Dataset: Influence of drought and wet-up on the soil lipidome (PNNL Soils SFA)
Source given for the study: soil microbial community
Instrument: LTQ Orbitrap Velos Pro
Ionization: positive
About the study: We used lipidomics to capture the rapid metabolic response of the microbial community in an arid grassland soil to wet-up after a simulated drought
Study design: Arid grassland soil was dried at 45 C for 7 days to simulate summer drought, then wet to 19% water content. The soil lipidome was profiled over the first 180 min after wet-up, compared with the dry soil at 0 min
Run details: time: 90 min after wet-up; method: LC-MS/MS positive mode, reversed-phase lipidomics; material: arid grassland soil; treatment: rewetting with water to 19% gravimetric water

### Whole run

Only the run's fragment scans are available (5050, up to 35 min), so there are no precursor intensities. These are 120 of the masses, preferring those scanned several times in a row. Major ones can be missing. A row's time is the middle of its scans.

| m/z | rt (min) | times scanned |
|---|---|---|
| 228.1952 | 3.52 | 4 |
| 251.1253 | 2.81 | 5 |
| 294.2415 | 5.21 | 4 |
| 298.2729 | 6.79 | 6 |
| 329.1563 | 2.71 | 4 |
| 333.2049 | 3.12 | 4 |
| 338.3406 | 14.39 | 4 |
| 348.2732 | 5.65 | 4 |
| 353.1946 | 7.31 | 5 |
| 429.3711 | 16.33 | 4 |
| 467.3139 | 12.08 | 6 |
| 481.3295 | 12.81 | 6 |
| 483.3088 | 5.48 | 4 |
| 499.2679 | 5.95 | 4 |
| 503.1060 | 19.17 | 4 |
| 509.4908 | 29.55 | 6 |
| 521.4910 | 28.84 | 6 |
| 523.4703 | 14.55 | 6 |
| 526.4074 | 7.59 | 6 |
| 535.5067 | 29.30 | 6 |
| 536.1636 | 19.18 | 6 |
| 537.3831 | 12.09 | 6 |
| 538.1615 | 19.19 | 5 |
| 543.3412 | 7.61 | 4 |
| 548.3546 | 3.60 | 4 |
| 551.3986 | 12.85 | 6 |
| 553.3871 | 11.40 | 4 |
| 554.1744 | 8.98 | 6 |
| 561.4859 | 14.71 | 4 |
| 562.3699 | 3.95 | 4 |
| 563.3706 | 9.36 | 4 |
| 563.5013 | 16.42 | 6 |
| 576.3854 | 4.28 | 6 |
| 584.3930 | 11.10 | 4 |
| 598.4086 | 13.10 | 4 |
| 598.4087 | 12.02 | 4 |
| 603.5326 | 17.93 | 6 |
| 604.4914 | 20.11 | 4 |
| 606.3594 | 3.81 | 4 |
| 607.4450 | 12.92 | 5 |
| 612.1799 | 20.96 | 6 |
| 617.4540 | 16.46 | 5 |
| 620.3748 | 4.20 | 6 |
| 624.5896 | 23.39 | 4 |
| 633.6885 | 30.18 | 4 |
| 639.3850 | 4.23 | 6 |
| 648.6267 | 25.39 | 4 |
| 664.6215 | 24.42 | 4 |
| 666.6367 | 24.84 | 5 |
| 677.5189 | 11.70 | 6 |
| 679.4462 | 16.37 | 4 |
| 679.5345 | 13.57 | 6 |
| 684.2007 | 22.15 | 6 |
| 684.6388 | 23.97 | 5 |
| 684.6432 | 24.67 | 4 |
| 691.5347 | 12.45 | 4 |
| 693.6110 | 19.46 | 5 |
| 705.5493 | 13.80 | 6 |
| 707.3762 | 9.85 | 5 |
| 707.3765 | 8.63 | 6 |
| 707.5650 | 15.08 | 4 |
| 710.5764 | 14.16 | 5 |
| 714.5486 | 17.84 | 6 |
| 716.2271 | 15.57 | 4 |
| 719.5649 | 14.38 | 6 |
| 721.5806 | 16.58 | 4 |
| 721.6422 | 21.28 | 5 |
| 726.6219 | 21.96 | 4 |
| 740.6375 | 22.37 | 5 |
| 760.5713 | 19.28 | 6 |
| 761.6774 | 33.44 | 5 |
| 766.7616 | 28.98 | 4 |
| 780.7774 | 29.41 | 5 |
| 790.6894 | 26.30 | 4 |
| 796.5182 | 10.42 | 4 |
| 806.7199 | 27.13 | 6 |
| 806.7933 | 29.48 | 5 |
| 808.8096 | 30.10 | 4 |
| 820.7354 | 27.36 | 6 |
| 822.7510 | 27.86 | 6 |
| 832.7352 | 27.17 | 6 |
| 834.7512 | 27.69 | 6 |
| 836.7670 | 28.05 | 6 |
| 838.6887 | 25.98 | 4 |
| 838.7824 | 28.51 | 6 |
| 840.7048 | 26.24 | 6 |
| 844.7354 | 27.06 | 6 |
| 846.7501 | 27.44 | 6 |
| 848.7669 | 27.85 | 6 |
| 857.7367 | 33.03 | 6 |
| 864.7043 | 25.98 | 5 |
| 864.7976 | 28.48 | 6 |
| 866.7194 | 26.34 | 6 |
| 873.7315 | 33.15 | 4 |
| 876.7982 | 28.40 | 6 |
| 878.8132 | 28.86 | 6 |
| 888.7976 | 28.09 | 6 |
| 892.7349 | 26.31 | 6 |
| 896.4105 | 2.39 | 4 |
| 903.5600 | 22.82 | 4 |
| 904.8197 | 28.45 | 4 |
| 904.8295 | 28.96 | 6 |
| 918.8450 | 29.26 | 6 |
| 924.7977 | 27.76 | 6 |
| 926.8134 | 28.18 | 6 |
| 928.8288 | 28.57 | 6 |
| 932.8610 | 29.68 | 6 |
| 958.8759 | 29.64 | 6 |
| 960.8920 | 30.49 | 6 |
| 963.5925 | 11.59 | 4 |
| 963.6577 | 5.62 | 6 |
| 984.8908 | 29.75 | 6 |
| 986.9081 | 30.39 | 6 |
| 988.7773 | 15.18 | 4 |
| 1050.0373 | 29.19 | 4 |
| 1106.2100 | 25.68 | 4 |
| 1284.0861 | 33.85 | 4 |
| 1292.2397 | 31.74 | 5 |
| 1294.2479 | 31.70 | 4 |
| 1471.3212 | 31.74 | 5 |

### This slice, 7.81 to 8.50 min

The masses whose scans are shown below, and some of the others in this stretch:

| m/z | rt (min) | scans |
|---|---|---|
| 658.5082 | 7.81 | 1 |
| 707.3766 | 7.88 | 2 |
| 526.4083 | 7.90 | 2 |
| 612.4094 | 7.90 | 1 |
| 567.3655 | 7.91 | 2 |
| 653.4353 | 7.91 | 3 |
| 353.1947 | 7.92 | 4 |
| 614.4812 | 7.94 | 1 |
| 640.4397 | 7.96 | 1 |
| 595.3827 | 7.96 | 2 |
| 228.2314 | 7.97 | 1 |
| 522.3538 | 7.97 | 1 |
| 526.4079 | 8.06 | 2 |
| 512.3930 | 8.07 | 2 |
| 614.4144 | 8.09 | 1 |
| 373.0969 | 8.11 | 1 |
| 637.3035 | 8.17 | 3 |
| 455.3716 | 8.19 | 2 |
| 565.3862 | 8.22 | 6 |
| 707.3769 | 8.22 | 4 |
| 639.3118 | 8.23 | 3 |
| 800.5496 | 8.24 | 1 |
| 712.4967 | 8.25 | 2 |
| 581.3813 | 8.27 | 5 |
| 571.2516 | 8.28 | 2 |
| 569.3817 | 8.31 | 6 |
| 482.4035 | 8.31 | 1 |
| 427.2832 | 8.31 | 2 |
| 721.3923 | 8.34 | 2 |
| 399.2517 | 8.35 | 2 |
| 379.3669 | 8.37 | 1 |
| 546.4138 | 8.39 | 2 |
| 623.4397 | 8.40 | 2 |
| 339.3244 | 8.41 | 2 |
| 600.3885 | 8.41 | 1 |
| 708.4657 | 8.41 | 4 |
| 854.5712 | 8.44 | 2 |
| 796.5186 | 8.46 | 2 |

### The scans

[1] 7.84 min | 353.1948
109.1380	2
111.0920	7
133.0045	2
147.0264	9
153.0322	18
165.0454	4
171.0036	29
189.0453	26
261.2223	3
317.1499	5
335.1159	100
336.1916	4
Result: The ion is C19H29O6+. This scan alone may not settle the call. Some main peaks are unassigned, so the spectrum may be mixed.

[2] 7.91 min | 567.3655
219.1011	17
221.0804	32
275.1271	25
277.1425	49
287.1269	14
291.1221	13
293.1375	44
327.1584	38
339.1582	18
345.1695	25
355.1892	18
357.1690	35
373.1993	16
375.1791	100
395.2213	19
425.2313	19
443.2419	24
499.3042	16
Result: The ion is C35H51O6+.
Annotated peaks: 499.3042 = C30H43O6+; 443.2419 = C26H35O6+; 425.2313 = C26H33O5+; 395.2213 = C25H31O4+; 375.1791 = C21H27O6+; 373.1993 = C22H29O5+; 357.1690 = C21H25O5+; 355.1892 = C22H27O4+; 345.1695 = C20H25O5+; 339.1582 = C21H23O4+; 327.1584 = C20H23O4+; 293.1375 = C16H21O5+; 291.1221 = C16H19O5+; 287.1269 = C17H19O4+; 277.1425 = C16H21O4+; 275.1271 = C16H19O4+; 221.0804 = C12H13O4+; 219.1011 = C13H15O3+

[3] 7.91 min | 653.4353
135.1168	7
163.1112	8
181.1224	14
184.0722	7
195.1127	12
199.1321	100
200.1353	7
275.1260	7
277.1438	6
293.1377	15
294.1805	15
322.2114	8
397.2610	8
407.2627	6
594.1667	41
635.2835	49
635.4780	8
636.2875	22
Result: The ion is C35H61N2O9+. Another ion of the same compound would help confirm this.
Annotated peaks: 407.2627 = C20H39O8+; 294.1805 = C17H26O4+•; 293.1377 = C16H21O5+; 275.1260 = C16H19O4+; 199.1321 = C11H19O3+; 195.1127 = C10H15N2O2+; 181.1224 = C11H17O2+; 163.1112 = C11H15O+; 135.1168 = C10H15+

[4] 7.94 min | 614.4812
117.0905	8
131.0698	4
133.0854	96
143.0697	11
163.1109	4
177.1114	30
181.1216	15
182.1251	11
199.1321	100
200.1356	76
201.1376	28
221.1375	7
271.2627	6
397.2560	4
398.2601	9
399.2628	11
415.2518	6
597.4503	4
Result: Likely formula C31H64O10 ([M+NH4]+, ion C31H68NO10+). Class: Organooxygen compounds.
Annotated peaks: 415.2518 = C18H39O10+; 271.2627 = C17H35O2+; 221.1375 = C10H21O5+; 199.1321 = C11H19O3+; 181.1216 = C11H17O2+; 177.1114 = C8H17O4+; 163.1109 = C11H15O+; 143.0697 = C7H11O3+; 133.0854 = C6H13O3+; 117.0905 = C6H13O2+
Possible structures for C31H64O10 [M+NH4]+ (probability): 0.15 CCCCCCCCCCCCCOCCOCCOCCOCCOCCOCCOCCOCCOCCO; 0.04 CC(C)CCCCCCCCCCOCCOCCOCCOCCOCCOCCOCCOCCOCCO; 0.81 something else

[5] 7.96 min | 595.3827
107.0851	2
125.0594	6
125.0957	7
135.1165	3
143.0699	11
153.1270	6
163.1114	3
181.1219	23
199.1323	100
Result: Tentative composition C33H55O9+.
Annotated peaks: 199.1323 = C11H19O3+; 181.1219 = C11H17O2+; 153.1270 = C10H17O+; 143.0699 = C7H11O3+; 125.0957 = C8H13O+; 125.0594 = C7H9O2+

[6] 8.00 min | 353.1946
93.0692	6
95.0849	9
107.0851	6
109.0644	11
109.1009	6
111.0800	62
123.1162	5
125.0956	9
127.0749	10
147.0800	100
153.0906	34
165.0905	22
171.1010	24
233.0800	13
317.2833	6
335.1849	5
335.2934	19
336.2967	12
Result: Likely formula C19H28O6 ([M+H]+, ion C19H29O6+).
Annotated peaks: 335.1849 = C19H27O5+; 171.1010 = C9H15O3+; 165.0905 = C10H13O2+; 153.0906 = C9H13O2+; 147.0800 = C10H11O+; 127.0749 = C7H11O2+; 125.0956 = C8H13O+; 123.1162 = C9H15+; 111.0800 = C7H11O+; 109.1009 = C8H13+; 109.0644 = C7H9O+; 107.0851 = C8H11+; 95.0849 = C7H11+; 93.0692 = C7H9+

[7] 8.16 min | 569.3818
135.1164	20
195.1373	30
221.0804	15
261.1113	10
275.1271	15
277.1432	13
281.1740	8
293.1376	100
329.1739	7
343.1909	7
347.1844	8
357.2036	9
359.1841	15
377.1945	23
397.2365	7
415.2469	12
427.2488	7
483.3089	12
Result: Likely formula C35H52O6 ([M+H]+, ion C35H53O6+).
Annotated peaks: 483.3089 = C30H43O5+; 415.2469 = C25H35O5+; 397.2365 = C25H33O4+; 377.1945 = C21H29O6+; 359.1841 = C21H27O5+; 357.2036 = C22H29O4+; 347.1844 = C20H27O5+; 329.1739 = C20H25O4+; 293.1376 = C16H21O5+; 281.1740 = C16H25O4+; 277.1432 = C16H21O4+; 275.1271 = C16H19O4+; 261.1113 = C15H17O4+; 221.0804 = C12H13O4+; 195.1373 = C12H19O2+; 135.1164 = C10H15+

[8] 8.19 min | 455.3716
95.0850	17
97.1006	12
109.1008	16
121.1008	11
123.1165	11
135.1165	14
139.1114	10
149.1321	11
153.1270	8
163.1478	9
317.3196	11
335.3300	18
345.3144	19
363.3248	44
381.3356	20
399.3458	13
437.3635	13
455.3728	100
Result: Tentative composition C27H51O5+.
Annotated peaks: 455.3728 = C27H51O5+ (precursor); 399.3458 = C24H47O4+; 381.3356 = C24H45O3+; 363.3248 = C24H43O2+; 345.3144 = C24H41O+; 335.3300 = C23H43O+; 317.3196 = C23H41+; 163.1478 = C12H19+; 153.1270 = C10H17O+; 149.1321 = C11H17+; 139.1114 = C9H15O+; 135.1165 = C10H15+; 123.1165 = C9H15+; 121.1008 = C9H13+; 109.1008 = C8H13+; 97.1006 = C7H13+; 95.0850 = C7H11+

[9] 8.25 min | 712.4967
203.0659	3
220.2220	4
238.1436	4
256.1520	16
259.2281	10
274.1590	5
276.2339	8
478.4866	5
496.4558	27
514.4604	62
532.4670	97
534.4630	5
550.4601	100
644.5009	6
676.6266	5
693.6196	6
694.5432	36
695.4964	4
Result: Likely the lipid HexCer 33:4;O4 (C39H69NO10, [M+H]+). This scan alone may not settle the call.
Annotated peaks: 550.4601 = C37H60NO2+; 514.4604 = C34H60NO2+; 274.1590 = C20H20N+; 259.2281 = C18H29N+•

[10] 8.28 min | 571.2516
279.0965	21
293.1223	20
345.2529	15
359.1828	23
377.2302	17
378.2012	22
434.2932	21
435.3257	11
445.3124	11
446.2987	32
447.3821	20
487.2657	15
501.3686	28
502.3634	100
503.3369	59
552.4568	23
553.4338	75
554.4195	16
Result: Tentative composition C31H39O10+. This scan alone may not settle the call. Some main peaks are unassigned, so the spectrum may be mixed.

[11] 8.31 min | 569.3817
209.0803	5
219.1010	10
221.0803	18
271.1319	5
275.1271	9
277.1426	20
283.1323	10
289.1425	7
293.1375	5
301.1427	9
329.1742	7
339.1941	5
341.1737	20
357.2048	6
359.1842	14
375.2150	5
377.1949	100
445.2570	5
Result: Likely formula C35H52O6 ([M+H]+, ion C35H53O6+).
Annotated peaks: 445.2570 = C26H37O6+; 377.1949 = C21H29O6+; 375.2150 = C22H31O5+; 359.1842 = C21H27O5+; 357.2048 = C22H29O4+; 341.1737 = C21H25O4+; 339.1941 = C22H27O3+; 329.1742 = C20H25O4+; 301.1427 = C18H21O4+; 293.1375 = C16H21O5+; 289.1425 = C17H21O4+; 283.1323 = C18H19O3+; 277.1426 = C16H21O4+; 275.1271 = C16H19O4+; 271.1319 = C17H19O3+; 221.0803 = C12H13O4+; 219.1010 = C13H15O3+; 209.0803 = C11H13O4+

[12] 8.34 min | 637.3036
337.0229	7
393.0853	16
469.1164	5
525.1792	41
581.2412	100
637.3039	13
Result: Losses from the precursor: C4H8 to 581.2412. Ranked ion formulas (unconfirmed): C29H49O15+, score 0.88. The first would be C29H48O15 as [M+H]+. Assuming C29H49O15+: assigned ions: 581.2412 C25H41O15+, 525.1792 C21H33O15+, 469.1164 C17H25O15+, 393.0853 C11H21O15+. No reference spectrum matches.

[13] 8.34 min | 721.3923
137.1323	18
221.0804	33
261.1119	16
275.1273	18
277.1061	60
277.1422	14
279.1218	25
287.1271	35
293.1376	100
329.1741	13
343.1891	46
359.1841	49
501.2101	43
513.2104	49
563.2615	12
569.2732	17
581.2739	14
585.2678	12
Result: Ranked ion formulas (unconfirmed): C42H57O10+, score 0.82. The first would be C42H56O10 as [M+H]+. Assuming C42H57O10+: assigned product ions: 585.2678 C32H41O10+, 581.2739 C33H41O9+, 569.2732 C32H41O9+, 563.2615 C33H39O8+, 513.2104 C28H33O9+, 501.2101 C27H33O9+, 359.1841 C21H27O5+, 343.1891 C21H27O4+, 329.1741 C20H25O4+, 293.1376 C16H21O5+, 287.1271 C17H19O4+, 279.1218 C15H19O5+, 277.1422 C16H21O4+, 277.1061 C15H17O5+, 275.1273 C16H19O4+, 261.1119 C15H17O4+, 221.0804 C12H13O4+, 137.1323 C10H17+. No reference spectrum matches.

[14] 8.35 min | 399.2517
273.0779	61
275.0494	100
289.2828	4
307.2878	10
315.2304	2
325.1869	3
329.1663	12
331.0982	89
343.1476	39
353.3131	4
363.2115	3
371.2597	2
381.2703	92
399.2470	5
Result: The ion is C25H35O4+. This scan alone may not settle the call. Some main peaks are unassigned, so the spectrum may be mixed.

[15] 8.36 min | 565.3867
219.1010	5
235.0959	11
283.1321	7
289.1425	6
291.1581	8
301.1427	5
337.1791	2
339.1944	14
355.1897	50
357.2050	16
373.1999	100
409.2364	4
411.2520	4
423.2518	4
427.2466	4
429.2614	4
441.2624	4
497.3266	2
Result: Tentative composition C36H53O5+. Class: Prenol lipids.
Annotated peaks: 441.2624 = C27H37O5+; 411.2520 = C26H35O4+; 373.1999 = C22H29O5+; 357.2050 = C22H29O4+; 355.1897 = C22H27O4+; 339.1944 = C22H27O3+; 301.1427 = C18H21O4+; 291.1581 = C17H23O4+; 289.1425 = C17H21O4+; 283.1321 = C18H19O3+; 235.0959 = C13H15O4+; 219.1010 = C13H15O3+

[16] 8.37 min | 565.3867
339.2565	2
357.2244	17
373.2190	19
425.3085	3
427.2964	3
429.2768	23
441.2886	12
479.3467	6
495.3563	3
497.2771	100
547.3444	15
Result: Tentative composition C36H53O5+. This scan alone may not settle the call. Some main peaks are unassigned, so the spectrum may be mixed.

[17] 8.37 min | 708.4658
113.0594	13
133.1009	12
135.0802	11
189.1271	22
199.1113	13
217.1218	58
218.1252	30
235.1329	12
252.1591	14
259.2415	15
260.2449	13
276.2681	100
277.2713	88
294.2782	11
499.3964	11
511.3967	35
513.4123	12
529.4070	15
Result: Tentative composition C39H66NO10+. This scan alone may not settle the call.
Annotated peaks: 529.4070 = C30H57O7+; 513.4123 = C30H57O6+; 511.3967 = C30H55O6+; 499.3964 = C29H55O6+; 294.2782 = C19H36NO+; 276.2681 = C19H34N+; 259.2415 = C19H31+; 252.1591 = C14H22NO3+; 235.1329 = C14H19O3+; 217.1218 = C14H17O2+; 199.1113 = C14H15O+; 189.1271 = C13H17O+; 135.0802 = C9H11O+; 133.1009 = C10H13+; 113.0594 = C6H9O2+

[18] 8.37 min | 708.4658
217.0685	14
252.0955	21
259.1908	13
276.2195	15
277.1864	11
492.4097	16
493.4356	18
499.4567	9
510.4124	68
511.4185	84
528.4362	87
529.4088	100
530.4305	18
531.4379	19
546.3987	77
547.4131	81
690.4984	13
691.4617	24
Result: Tentative composition C39H66NO10+. This scan alone may not settle the call.
Annotated peaks: 691.4617 = C39H65NO9+•; 547.4131 = C37H55O3+; 546.3987 = C29H56NO8+; 531.4379 = C34H59O4+; 530.4305 = C34H58O4+•; 529.4088 = C30H57O7+; 510.4124 = C30H56NO5+

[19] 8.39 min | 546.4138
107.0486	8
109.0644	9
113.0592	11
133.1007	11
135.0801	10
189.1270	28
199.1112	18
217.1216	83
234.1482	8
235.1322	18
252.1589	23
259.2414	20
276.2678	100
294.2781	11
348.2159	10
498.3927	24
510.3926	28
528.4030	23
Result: The ion is C33H56NO5+.
Annotated peaks: 528.4030 = C33H54NO4+; 510.3926 = C33H52NO3+; 498.3927 = C32H52NO3+; 348.2159 = C20H30NO4+; 294.2781 = C19H36NO+; 276.2678 = C19H34N+; 259.2414 = C19H31+; 252.1589 = C14H22NO3+; 235.1322 = C14H19O3+; 234.1482 = C14H20NO2+; 217.1216 = C14H17O2+; 199.1112 = C14H15O+; 189.1270 = C13H17O+; 135.0801 = C9H11O+; 133.1007 = C10H13+; 113.0592 = C6H9O2+; 109.0644 = C7H9O+; 107.0486 = C7H7O+

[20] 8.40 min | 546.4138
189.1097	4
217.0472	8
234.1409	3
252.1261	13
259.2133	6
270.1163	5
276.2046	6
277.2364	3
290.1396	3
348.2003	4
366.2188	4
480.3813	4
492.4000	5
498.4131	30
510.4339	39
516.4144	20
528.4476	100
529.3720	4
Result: The ion is C33H56NO5+. This scan alone may not settle the call. Some main peaks are unassigned, so the spectrum may be mixed.

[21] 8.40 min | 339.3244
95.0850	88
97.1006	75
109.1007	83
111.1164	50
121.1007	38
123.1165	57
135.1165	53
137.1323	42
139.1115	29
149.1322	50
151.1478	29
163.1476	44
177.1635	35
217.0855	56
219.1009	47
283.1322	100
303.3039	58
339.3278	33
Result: Likely formula C22H42O2 ([M+H]+, ion C22H43O2+).
Annotated peaks: 339.3278 = C22H43O2+ (precursor); 303.3039 = C22H39+; 177.1635 = C13H21+; 163.1476 = C12H19+; 151.1478 = C11H19+; 149.1322 = C11H17+; 139.1115 = C9H15O+; 137.1323 = C10H17+; 135.1165 = C10H15+; 123.1165 = C9H15+; 121.1007 = C9H13+; 111.1164 = C8H15+; 109.1007 = C8H13+; 97.1006 = C7H13+; 95.0850 = C7H11+

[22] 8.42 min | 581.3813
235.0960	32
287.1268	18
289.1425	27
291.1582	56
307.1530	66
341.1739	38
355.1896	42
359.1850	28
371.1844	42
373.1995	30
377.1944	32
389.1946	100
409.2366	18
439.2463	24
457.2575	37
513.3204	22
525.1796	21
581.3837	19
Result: Tentative composition C36H53O6+.
Annotated peaks: 581.3837 = C36H53O6+ (precursor); 513.3204 = C31H45O6+; 457.2575 = C27H37O6+; 439.2463 = C27H35O5+; 409.2366 = C26H33O4+; 389.1946 = C22H29O6+; 377.1944 = C21H29O6+; 373.1995 = C22H29O5+; 371.1844 = C22H27O5+; 359.1850 = C21H27O5+; 355.1896 = C22H27O4+; 341.1739 = C21H25O4+; 307.1530 = C17H23O5+; 291.1582 = C17H23O4+; 289.1425 = C17H21O4+; 287.1268 = C17H19O4+; 235.0960 = C13H15O4+

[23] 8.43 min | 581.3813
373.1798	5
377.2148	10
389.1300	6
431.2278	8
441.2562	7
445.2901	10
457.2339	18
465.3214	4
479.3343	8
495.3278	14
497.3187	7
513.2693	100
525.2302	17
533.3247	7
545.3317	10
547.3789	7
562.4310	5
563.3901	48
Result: Tentative composition C36H53O6+. This scan alone may not settle the call. Some main peaks are unassigned, so the spectrum may be mixed.

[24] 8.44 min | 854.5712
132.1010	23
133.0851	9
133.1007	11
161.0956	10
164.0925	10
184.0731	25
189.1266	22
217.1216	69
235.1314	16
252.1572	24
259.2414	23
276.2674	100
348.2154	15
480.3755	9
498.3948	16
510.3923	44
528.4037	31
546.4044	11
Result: Fragments with one fitting formula: 164.0925 C7H10N5+, 133.1007 C10H13+. No confident formula. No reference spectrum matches.

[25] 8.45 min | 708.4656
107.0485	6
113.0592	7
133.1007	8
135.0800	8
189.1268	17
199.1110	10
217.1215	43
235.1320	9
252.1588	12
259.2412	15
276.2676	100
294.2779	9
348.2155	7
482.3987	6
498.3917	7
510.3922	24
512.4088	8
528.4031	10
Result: Tentative composition C39H66NO10+.
Annotated peaks: 528.4031 = C33H54NO4+; 512.4088 = C33H54NO3+; 510.3922 = C33H52NO3+; 498.3917 = C32H52NO3+; 482.3987 = C32H52NO2+; 348.2155 = C20H30NO4+; 294.2779 = C19H36NO+; 276.2676 = C19H34N+; 259.2412 = C19H31+; 252.1588 = C14H22NO3+; 235.1320 = C14H19O3+; 217.1215 = C14H17O2+; 199.1110 = C14H15O+; 189.1268 = C13H17O+; 135.0800 = C9H11O+; 133.1007 = C10H13+; 113.0592 = C6H9O2+; 107.0485 = C7H7O+

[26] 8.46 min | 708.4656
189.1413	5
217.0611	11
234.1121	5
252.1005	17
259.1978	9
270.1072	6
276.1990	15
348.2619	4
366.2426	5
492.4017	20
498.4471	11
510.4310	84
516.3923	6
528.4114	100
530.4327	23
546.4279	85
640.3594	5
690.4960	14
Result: Tentative composition C39H66NO10+. This scan alone may not settle the call.
Annotated peaks: 546.4279 = C37H56NO2+; 530.4327 = C37H56NO+; 510.4310 = C34H56NO2+; 492.4017 = C30H54NO4+; 366.2426 = C24H32NO2+; 252.1005 = C16H14NO2+; 234.1121 = C13H16NO3+

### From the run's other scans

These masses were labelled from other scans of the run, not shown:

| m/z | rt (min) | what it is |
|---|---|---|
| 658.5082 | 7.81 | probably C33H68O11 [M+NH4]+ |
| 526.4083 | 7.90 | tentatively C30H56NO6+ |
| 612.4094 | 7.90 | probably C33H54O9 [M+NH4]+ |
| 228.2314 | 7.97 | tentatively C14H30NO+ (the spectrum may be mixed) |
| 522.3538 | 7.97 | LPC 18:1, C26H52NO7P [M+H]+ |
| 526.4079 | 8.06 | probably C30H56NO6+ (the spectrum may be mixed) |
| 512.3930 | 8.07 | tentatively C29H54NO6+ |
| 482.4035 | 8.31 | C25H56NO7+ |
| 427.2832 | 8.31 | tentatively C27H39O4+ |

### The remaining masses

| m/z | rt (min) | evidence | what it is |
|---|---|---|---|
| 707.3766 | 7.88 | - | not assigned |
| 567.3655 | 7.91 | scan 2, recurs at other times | C35H51O6+ (perhaps background, or a peak's tail) |
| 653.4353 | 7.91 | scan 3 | probably C35H61N2O9+ |
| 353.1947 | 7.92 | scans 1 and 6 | probably C19H28O6 [M+H]+ |
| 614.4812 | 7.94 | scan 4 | probably C31H64O10 [M+NH4]+ |
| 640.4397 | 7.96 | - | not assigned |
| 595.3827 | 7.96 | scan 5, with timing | probably [M+H]+ of the molecule that gives 612.4094 (C33H54O9) |
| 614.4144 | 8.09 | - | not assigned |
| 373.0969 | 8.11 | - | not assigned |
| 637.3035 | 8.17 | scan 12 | not assigned |
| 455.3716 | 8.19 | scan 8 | tentatively C27H51O5+ |
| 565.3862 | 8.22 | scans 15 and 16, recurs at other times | tentatively C36H53O5+ (perhaps background, or a peak's tail) |
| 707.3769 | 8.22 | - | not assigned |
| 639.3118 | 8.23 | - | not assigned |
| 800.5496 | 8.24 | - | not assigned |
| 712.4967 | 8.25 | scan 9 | likely HexCer 33:4;O4, C39H69NO10 [M+H]+ |
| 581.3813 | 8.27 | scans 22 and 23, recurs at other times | tentatively C36H53O6+ (perhaps background, or a peak's tail) |
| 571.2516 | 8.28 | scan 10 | tentatively C31H39O10+ (the spectrum may be mixed) |
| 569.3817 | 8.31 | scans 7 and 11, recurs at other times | probably C35H52O6 [M+H]+ (perhaps background, or a peak's tail) |
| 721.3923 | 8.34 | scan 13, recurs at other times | not assigned (perhaps background, or a peak's tail) |
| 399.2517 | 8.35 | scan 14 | probably C25H35O4+ (the spectrum may be mixed) |
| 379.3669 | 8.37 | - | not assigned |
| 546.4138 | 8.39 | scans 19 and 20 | C33H56NO5+ |
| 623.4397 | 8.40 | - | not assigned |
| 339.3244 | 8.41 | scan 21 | probably C22H42O2 [M+H]+ |
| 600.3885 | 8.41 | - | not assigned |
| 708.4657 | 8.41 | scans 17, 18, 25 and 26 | tentatively C39H66NO10+ |
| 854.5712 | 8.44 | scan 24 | not assigned |
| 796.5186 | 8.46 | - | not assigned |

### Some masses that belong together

- At 7.90 min, 2 masses probably come from one molecule, C33H54O9: 612.4094 [M+NH4]+ and 595.3827 [M+H]+.